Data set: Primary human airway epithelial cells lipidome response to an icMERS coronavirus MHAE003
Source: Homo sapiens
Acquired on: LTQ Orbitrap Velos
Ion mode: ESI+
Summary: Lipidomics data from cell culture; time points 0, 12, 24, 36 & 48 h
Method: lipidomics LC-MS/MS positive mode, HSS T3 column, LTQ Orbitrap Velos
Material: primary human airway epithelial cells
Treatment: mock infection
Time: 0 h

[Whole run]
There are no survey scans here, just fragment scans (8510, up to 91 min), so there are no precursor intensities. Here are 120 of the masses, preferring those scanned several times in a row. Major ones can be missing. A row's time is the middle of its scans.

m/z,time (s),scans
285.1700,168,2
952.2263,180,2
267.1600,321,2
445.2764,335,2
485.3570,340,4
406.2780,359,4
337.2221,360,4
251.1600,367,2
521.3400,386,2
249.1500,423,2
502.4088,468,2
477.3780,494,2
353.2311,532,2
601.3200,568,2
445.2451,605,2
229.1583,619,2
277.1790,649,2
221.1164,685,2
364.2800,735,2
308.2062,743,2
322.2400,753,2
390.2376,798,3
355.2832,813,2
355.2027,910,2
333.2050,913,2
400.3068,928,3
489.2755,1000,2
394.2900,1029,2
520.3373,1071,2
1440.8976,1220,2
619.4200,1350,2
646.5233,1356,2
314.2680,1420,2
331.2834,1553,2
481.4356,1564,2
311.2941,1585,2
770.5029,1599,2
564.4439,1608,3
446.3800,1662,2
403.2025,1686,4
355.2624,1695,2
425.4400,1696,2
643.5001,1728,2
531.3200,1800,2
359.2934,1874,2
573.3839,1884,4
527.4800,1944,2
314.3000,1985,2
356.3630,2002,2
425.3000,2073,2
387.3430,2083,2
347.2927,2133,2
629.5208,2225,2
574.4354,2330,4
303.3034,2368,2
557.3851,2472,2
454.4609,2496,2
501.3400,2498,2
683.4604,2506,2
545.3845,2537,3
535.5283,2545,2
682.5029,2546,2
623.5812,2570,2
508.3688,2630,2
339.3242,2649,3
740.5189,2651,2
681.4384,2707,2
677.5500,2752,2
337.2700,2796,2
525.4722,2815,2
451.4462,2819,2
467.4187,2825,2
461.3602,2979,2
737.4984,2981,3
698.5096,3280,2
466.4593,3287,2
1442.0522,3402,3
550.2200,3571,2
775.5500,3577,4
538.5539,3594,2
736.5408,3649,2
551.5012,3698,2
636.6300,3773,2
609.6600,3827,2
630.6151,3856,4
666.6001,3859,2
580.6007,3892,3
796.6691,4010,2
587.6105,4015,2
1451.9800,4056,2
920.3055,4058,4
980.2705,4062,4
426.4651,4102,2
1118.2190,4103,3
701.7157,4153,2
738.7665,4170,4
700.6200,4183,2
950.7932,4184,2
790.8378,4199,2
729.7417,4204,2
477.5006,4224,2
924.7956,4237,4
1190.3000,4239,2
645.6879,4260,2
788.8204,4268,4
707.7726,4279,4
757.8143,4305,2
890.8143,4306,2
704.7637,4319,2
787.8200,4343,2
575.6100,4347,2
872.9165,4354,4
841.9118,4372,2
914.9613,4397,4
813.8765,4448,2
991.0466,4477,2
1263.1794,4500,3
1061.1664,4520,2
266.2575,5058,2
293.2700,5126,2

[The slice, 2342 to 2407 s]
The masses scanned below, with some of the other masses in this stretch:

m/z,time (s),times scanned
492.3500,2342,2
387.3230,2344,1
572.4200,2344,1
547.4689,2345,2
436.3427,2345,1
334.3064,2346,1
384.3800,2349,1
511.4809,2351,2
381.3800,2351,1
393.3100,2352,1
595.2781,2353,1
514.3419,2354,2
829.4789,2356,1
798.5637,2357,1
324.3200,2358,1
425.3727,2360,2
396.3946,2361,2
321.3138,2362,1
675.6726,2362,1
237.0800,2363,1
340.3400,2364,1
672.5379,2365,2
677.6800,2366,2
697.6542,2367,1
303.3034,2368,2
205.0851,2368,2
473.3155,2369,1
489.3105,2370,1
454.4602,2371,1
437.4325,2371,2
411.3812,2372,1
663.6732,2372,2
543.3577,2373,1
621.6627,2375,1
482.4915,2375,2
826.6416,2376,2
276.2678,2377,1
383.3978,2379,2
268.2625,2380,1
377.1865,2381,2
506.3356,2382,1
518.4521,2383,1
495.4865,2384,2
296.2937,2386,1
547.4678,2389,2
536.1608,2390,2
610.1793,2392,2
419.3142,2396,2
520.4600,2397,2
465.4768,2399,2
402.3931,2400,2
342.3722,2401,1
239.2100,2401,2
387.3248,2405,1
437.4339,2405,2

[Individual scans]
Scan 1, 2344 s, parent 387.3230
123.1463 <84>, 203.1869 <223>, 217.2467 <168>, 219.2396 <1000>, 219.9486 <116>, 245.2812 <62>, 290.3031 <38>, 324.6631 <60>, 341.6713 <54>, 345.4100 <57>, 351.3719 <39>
Composition C24H44NaO2+; not identified further. This ion alone may not settle the call. Some main peaks are unassigned, so the spectrum may be mixed.

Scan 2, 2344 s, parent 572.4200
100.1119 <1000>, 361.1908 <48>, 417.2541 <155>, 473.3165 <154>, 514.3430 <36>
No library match. Formula candidates: C35H59NO3P+, score 0.11. Low-mass fragments fit 100.1119 C6H14N+.

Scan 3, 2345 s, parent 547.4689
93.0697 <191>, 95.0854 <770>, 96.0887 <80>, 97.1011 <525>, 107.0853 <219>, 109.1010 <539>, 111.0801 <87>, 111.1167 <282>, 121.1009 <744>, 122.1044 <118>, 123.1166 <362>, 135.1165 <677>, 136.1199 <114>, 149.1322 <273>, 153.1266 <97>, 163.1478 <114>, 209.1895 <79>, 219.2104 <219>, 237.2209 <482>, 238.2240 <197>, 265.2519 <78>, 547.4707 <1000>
C35H63O4+; most likely C35H64O5 as [M+H-H2O]+. No structure assigned. Estimated probability 0.90. Class: Glycerolipids.
Peak formulas, by exact mass:
  93.0697 = C7H9+
  95.0854 = C7H11+
  97.1011 = C7H13+
  107.0853 = C8H11+
  109.1010 = C8H13+
  111.0801 = C7H11O+
  111.1167 = C8H15+
  121.1009 = C9H13+
  123.1166 = C9H15+
  135.1165 = C10H15+
  149.1322 = C11H17+
  153.1266 = C10H17O+
  163.1478 = C12H19+
  209.1895 = C14H25O+
  219.2104 = C16H27+
  237.2209 = C16H29O+
  265.2519 = C18H33O+
  547.4707 = C35H63O4+ precursor

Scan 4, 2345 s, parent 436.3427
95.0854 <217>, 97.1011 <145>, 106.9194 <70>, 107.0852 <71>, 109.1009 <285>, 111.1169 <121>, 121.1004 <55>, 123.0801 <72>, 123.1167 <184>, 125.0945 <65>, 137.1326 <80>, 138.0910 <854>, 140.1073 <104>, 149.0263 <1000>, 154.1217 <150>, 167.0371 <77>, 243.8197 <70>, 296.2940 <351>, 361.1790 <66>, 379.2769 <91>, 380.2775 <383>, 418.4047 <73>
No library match. Formula: undetermined. Low-mass fragments fit 140.1073 C8H14NO+, 137.1326 C10H17+, 123.1167 C9H15+, 121.1004 C9H13+, 111.1169 C8H15+, 109.1009 C8H13+, 107.0852 C8H11+, 97.1011 C7H13+, 95.0854 C7H11+.

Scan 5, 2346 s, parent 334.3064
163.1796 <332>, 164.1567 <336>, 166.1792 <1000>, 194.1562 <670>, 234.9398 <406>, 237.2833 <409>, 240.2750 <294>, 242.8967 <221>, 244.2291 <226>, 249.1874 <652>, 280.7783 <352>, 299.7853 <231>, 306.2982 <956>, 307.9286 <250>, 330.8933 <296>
Ion formula probably C22H40NO+. This scan alone may not settle the call. Some main peaks are unassigned, so the spectrum may be mixed.

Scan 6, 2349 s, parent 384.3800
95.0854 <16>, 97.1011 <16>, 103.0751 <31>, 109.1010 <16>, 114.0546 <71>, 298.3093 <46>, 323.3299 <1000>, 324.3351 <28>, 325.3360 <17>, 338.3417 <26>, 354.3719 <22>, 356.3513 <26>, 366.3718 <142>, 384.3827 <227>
C24H50NO2+; most likely C24H49NO2 as [M+H]+. No structure assigned. Estimated probability 0.80.
Peak formulas, by exact mass:
  298.3093 = C19H40NO+ (C5H10O lost)
  323.3299 = C22H43O+ (C2H7NO lost)
  366.3718 = C24H48NO+ (H2O lost)
  384.3827 = C24H50NO2+ precursor
Structure candidates for C24H49NO2 [M+H]+, most likely first:
  NAE 22:0, CCCCCCCCCCCCCCCCCCCCCC(=O)NCCO (0.29)
  not listed (0.71)

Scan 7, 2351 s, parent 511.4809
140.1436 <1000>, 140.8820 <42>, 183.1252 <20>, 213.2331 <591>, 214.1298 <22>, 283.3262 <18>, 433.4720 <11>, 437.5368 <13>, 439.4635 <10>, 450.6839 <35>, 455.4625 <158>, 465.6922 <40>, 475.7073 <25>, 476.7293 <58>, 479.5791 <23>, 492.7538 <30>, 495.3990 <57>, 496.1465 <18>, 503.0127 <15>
Tentatively the lipid Cer 31:2;O2 (C31H59NO3, [M+NH4]+). Estimated probability 0.53.
Peak formulas, by exact mass:
  140.1436 = C9H18N+
  213.2331 = C13H29N2+

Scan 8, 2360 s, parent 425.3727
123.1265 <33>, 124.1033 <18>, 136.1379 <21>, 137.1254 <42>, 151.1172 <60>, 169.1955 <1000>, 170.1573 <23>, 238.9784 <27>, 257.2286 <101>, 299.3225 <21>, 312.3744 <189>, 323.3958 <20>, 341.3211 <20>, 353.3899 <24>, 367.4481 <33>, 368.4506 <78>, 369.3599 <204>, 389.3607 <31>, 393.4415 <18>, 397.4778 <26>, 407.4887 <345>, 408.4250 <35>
Ion formula probably C25H49N2O3+. Estimated probability 0.57.
Peak formulas, by exact mass:
  169.1955 = C12H25+

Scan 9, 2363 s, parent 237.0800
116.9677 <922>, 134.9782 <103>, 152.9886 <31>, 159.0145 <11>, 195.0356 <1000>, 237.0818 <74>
Likely inorganic or metal-containing ion. Estimated probability 0.93.

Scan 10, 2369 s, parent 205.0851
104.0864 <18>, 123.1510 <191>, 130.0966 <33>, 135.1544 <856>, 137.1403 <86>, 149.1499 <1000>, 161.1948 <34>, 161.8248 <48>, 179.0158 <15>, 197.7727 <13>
Composition C12H13O3+; not identified further. This scan alone may not settle the call. Some main peaks are unassigned, so the spectrum may be mixed.

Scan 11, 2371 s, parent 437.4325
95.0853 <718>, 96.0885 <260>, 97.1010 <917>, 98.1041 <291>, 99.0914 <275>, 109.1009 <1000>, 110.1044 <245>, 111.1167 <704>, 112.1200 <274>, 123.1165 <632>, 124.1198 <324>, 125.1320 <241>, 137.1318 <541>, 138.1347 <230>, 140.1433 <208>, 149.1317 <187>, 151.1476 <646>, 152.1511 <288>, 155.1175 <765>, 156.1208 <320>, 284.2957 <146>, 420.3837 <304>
Ion formula probably C29H57O2+. Estimated probability 0.77.
Peak formulas, by exact mass:
  95.0853 = C7H11+
  97.1010 = C7H13+
  109.1009 = C8H13+
  111.1167 = C8H15+
  123.1165 = C9H15+
  125.1320 = C9H17+
  137.1318 = C10H17+
  149.1317 = C11H17+
  151.1476 = C11H19+

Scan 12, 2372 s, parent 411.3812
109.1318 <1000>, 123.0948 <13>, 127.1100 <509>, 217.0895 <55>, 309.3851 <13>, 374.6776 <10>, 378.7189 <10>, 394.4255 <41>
Ion formula probably C26H51O3+. This scan alone may not settle the call. Some main peaks are unassigned, so the spectrum may be mixed.

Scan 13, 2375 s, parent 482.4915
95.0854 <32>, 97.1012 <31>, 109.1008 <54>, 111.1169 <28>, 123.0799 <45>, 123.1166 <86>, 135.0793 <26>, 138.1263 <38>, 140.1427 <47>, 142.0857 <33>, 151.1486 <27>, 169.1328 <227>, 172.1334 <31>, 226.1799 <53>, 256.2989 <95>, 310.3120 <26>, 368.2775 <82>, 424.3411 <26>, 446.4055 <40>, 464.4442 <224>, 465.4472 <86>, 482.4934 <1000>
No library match. Formula: undetermined. Low-mass fragments fit 151.1486 C11H19+, 140.1427 C9H18N+, 123.1166 C9H15+, 111.1169 C8H15+, 109.1008 C8H13+, 97.1012 C7H13+, 95.0854 C7H11+.

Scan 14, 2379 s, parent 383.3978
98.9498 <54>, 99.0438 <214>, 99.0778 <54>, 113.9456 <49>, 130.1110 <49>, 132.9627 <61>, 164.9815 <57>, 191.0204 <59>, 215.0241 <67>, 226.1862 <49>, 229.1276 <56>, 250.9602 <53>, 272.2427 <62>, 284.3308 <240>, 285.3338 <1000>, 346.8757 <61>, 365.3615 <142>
Composition C24H51N2O+; not identified further. This scan alone may not settle the call.

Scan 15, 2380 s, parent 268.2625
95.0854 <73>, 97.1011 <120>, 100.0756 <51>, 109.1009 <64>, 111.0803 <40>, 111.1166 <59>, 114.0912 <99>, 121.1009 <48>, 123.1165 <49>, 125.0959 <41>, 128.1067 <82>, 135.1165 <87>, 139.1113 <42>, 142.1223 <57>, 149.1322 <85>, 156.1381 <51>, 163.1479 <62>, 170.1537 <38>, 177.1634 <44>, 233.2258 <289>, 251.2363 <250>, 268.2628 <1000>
Tentatively the lipid FA 17:1 amide (C17H33NO, [M+H]+). Estimated probability 0.63.
Peak formulas, by exact mass:
  95.0854 = C7H11+
  97.1011 = C7H13+
  100.0756 = C5H10NO+
  109.1009 = C8H13+
  111.0803 = C7H11O+
  111.1166 = C8H15+
  114.0912 = C6H12NO+
  121.1009 = C9H13+
  123.1165 = C9H15+
  125.0959 = C8H13O+
  128.1067 = C7H14NO+
  135.1165 = C10H15+
  139.1113 = C9H15O+
  142.1223 = C8H16NO+
  156.1381 = C9H18NO+
  170.1537 = C10H20NO+ (C7H14 lost)
  233.2258 = C17H29+ (H2O + NH3 lost)
  251.2363 = C17H31O+ (NH3 lost)
  268.2628 = C17H34NO+ precursor

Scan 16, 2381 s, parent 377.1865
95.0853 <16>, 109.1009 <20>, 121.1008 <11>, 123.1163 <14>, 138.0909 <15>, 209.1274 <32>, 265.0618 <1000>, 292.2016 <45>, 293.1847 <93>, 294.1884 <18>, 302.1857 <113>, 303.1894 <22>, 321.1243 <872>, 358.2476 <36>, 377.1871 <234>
Ion formula probably C21H30O4P+. Estimated probability 0.65.
Peak formulas, by exact mass:
  265.0618 = C13H14O4P+
  321.1243 = C17H22O4P+ (C4H8 lost)
  377.1871 = C21H30O4P+ precursor
Structure candidates for C21H29O4P [M+H]+, most likely first:
  bis(4-tert-butylphenyl) methyl phosphate, COP(=O)(Oc1ccc(C(C)(C)C)cc1)Oc1ccc(C(C)(C)C)cc1 (0.12)
  bis(2-tert-butylphenyl) methyl phosphate, COP(=O)(Oc1ccccc1C(C)(C)C)Oc1ccccc1C(C)(C)C (0.04)
  not listed (0.84)

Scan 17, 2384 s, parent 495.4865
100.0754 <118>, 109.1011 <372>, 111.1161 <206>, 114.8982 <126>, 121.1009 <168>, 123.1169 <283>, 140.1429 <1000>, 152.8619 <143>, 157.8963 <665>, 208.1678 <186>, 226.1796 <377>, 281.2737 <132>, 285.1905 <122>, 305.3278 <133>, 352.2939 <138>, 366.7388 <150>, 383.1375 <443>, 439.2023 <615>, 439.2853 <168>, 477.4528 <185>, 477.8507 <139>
Composition C31H63N2O2+; not identified further. This scan alone may not settle the call.

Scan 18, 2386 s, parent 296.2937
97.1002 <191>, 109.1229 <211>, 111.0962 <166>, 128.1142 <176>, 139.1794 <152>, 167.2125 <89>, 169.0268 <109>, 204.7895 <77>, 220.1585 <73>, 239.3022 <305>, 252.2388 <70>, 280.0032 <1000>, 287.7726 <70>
Ion formula probably C19H38NO+. Some main peaks are unassigned, so the spectrum may be mixed.

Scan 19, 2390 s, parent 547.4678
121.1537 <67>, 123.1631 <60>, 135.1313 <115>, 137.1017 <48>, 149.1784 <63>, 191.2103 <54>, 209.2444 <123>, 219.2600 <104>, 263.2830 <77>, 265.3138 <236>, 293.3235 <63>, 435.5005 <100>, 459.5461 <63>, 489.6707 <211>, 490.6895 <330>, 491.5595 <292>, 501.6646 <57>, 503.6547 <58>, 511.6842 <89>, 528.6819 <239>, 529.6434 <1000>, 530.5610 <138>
Composition C35H63O4+; not identified further. This scan alone may not settle the call. Some main peaks are unassigned, so the spectrum may be mixed.

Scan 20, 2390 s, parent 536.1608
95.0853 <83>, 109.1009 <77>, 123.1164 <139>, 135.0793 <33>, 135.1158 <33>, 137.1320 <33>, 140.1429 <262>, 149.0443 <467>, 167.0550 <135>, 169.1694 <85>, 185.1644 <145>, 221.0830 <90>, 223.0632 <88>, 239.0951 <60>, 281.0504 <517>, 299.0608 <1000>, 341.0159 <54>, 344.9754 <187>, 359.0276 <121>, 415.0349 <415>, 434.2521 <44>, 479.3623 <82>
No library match. Formula: undetermined. Low-mass fragments fit 169.1694 C10H21N2+, 140.1429 C9H18N+, 123.1164 C9H15+, 109.1009 C8H13+, 95.0853 C7H11+.

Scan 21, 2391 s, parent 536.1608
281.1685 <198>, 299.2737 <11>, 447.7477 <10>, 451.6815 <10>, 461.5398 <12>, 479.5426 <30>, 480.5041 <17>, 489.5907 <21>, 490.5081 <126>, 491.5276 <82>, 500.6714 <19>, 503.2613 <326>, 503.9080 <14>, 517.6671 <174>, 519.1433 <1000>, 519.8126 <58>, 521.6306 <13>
Likely siloxane background ion. This scan alone may not settle the call. Estimated probability 0.93.

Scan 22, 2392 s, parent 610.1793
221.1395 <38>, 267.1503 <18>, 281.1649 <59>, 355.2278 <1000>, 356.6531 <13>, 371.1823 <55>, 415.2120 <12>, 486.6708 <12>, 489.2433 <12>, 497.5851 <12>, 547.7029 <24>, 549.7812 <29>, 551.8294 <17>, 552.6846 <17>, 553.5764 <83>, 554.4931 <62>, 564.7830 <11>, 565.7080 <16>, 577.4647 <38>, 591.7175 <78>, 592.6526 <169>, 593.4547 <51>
Likely siloxane background ion. This scan alone may not settle the call. Estimated probability 0.85.

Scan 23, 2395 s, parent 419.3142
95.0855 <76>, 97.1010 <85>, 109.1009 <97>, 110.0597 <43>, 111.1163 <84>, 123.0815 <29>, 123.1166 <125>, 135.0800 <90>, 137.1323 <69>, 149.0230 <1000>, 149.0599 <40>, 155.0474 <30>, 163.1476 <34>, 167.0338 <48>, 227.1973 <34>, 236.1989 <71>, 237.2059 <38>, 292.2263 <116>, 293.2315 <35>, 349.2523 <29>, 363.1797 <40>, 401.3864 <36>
C26H43O4+; most likely C26H42O4 as [M+H]+. No structure assigned. Estimated probability 0.82. Class: Benzene and substituted derivatives. This scan alone may not settle the call.
Peak formulas, by exact mass:
  95.0855 = C7H11+
  97.1010 = C7H13+
  109.1009 = C8H13+
  111.1163 = C8H15+
  123.1166 = C9H15+
  135.0800 = C9H11O+
  137.1323 = C10H17+
  149.0230 = C8H5O3+
  149.0599 = C9H9O2+
  167.0338 = C8H7O4+

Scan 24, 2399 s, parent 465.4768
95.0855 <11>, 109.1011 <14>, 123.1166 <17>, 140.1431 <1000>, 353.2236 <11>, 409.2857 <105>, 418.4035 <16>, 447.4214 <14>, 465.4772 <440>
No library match. Formula candidates: C30H61N2O+, score 0.27. Low-mass fragments fit 140.1431 C9H18N+.

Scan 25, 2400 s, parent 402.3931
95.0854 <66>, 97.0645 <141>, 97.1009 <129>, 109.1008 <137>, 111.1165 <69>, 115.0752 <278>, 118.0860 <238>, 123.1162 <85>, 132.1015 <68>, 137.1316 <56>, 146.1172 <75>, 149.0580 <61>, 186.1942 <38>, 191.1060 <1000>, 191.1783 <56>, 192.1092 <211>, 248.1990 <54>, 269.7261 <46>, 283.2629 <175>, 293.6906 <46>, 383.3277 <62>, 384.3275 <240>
Ion formula probably C24H52NO3+. This scan alone may not settle the call.

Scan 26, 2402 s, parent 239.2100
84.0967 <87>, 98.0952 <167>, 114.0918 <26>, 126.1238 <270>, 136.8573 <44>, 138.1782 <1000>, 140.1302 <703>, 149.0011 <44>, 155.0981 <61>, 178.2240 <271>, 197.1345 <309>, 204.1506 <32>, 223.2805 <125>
Composition C14H27N2O+; not identified further. This scan alone may not settle the call. Some main peaks are unassigned, so the spectrum may be mixed.

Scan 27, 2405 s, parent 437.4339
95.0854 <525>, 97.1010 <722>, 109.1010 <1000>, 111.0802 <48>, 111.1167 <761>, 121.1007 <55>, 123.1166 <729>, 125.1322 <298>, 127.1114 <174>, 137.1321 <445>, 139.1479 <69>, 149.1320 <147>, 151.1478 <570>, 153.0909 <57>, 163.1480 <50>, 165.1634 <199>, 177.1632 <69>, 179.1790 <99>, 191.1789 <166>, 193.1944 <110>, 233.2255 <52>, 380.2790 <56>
C29H57O2+; most likely C29H56O2 as [M+H]+. No structure assigned. Estimated probability 0.86.
Peak formulas, by exact mass:
  95.0854 = C7H11+
  97.1010 = C7H13+
  109.1010 = C8H13+
  111.0802 = C7H11O+
  111.1167 = C8H15+
  121.1007 = C9H13+
  123.1166 = C9H15+
  125.1322 = C9H17+
  127.1114 = C8H15O+
  137.1321 = C10H17+
  139.1479 = C10H19+
  149.1320 = C11H17+
  151.1478 = C11H19+
  163.1480 = C12H19+
  165.1634 = C12H21+
  177.1632 = C13H21+
  179.1790 = C13H23+
  191.1789 = C14H23+
  193.1944 = C14H25+
  233.2255 = C17H29+

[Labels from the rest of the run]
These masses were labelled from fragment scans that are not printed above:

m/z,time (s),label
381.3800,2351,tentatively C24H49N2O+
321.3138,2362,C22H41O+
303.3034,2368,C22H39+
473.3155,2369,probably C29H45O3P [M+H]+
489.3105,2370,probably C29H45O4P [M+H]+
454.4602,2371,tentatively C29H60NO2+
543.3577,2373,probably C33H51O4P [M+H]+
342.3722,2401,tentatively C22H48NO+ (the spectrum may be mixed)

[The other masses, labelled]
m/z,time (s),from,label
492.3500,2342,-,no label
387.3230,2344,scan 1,probably C24H44NaO2+ (the spectrum may be mixed)
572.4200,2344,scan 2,no label
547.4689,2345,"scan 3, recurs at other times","probably C35H64O5 [M+H-H2O]+ (perhaps background, or a peak's tail)"
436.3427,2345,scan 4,no label
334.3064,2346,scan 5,tentatively C22H40NO+ (the spectrum may be mixed)
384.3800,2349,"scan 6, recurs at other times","probably C24H49NO2 [M+H]+ (perhaps background, or a peak's tail)"
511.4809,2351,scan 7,"tentatively Cer 31:2;O2, C31H59NO3 [M+NH4]+"
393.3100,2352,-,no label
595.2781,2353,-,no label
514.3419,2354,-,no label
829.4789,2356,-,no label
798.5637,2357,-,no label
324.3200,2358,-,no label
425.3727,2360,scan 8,tentatively C25H49N2O3+
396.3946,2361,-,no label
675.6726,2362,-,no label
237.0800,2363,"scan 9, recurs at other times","probably an inorganic or metal-containing ion (perhaps background, or a peak's tail)"
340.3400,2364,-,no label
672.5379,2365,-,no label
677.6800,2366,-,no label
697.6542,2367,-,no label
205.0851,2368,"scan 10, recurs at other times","probably C12H13O3+ (the spectrum may be mixed) (perhaps background, or a peak's tail)"
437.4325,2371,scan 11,tentatively C29H57O2+
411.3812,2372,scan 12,tentatively C26H51O3+ (the spectrum may be mixed)
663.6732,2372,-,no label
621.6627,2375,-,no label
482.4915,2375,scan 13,no label
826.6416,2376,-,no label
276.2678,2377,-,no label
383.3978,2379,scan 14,probably C24H51N2O+
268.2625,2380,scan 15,"tentatively FA 17:1 amide, C17H33NO [M+H]+, usually a lab contaminant"
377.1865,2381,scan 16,tentatively C21H30O4P+
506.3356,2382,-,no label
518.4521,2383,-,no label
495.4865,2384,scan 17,probably C31H63N2O2+
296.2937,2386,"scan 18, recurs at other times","tentatively C19H38NO+ (the spectrum may be mixed) (perhaps background, or a peak's tail)"
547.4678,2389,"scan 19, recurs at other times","probably C35H63O4+ (the spectrum may be mixed) (perhaps background, or a peak's tail)"
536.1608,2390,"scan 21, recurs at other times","probably a siloxane background ion (perhaps background, or a peak's tail)"
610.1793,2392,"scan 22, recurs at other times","probably a siloxane background ion (perhaps background, or a peak's tail)"
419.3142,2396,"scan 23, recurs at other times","probably C26H42O4 [M+H]+ (perhaps background, or a peak's tail)"
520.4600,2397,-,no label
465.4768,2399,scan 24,no label
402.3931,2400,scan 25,tentatively C24H52NO3+
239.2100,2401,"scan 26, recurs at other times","probably C14H27N2O+ (the spectrum may be mixed) (perhaps background, or a peak's tail)"
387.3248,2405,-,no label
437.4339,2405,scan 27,probably C29H56O2 [M+H]+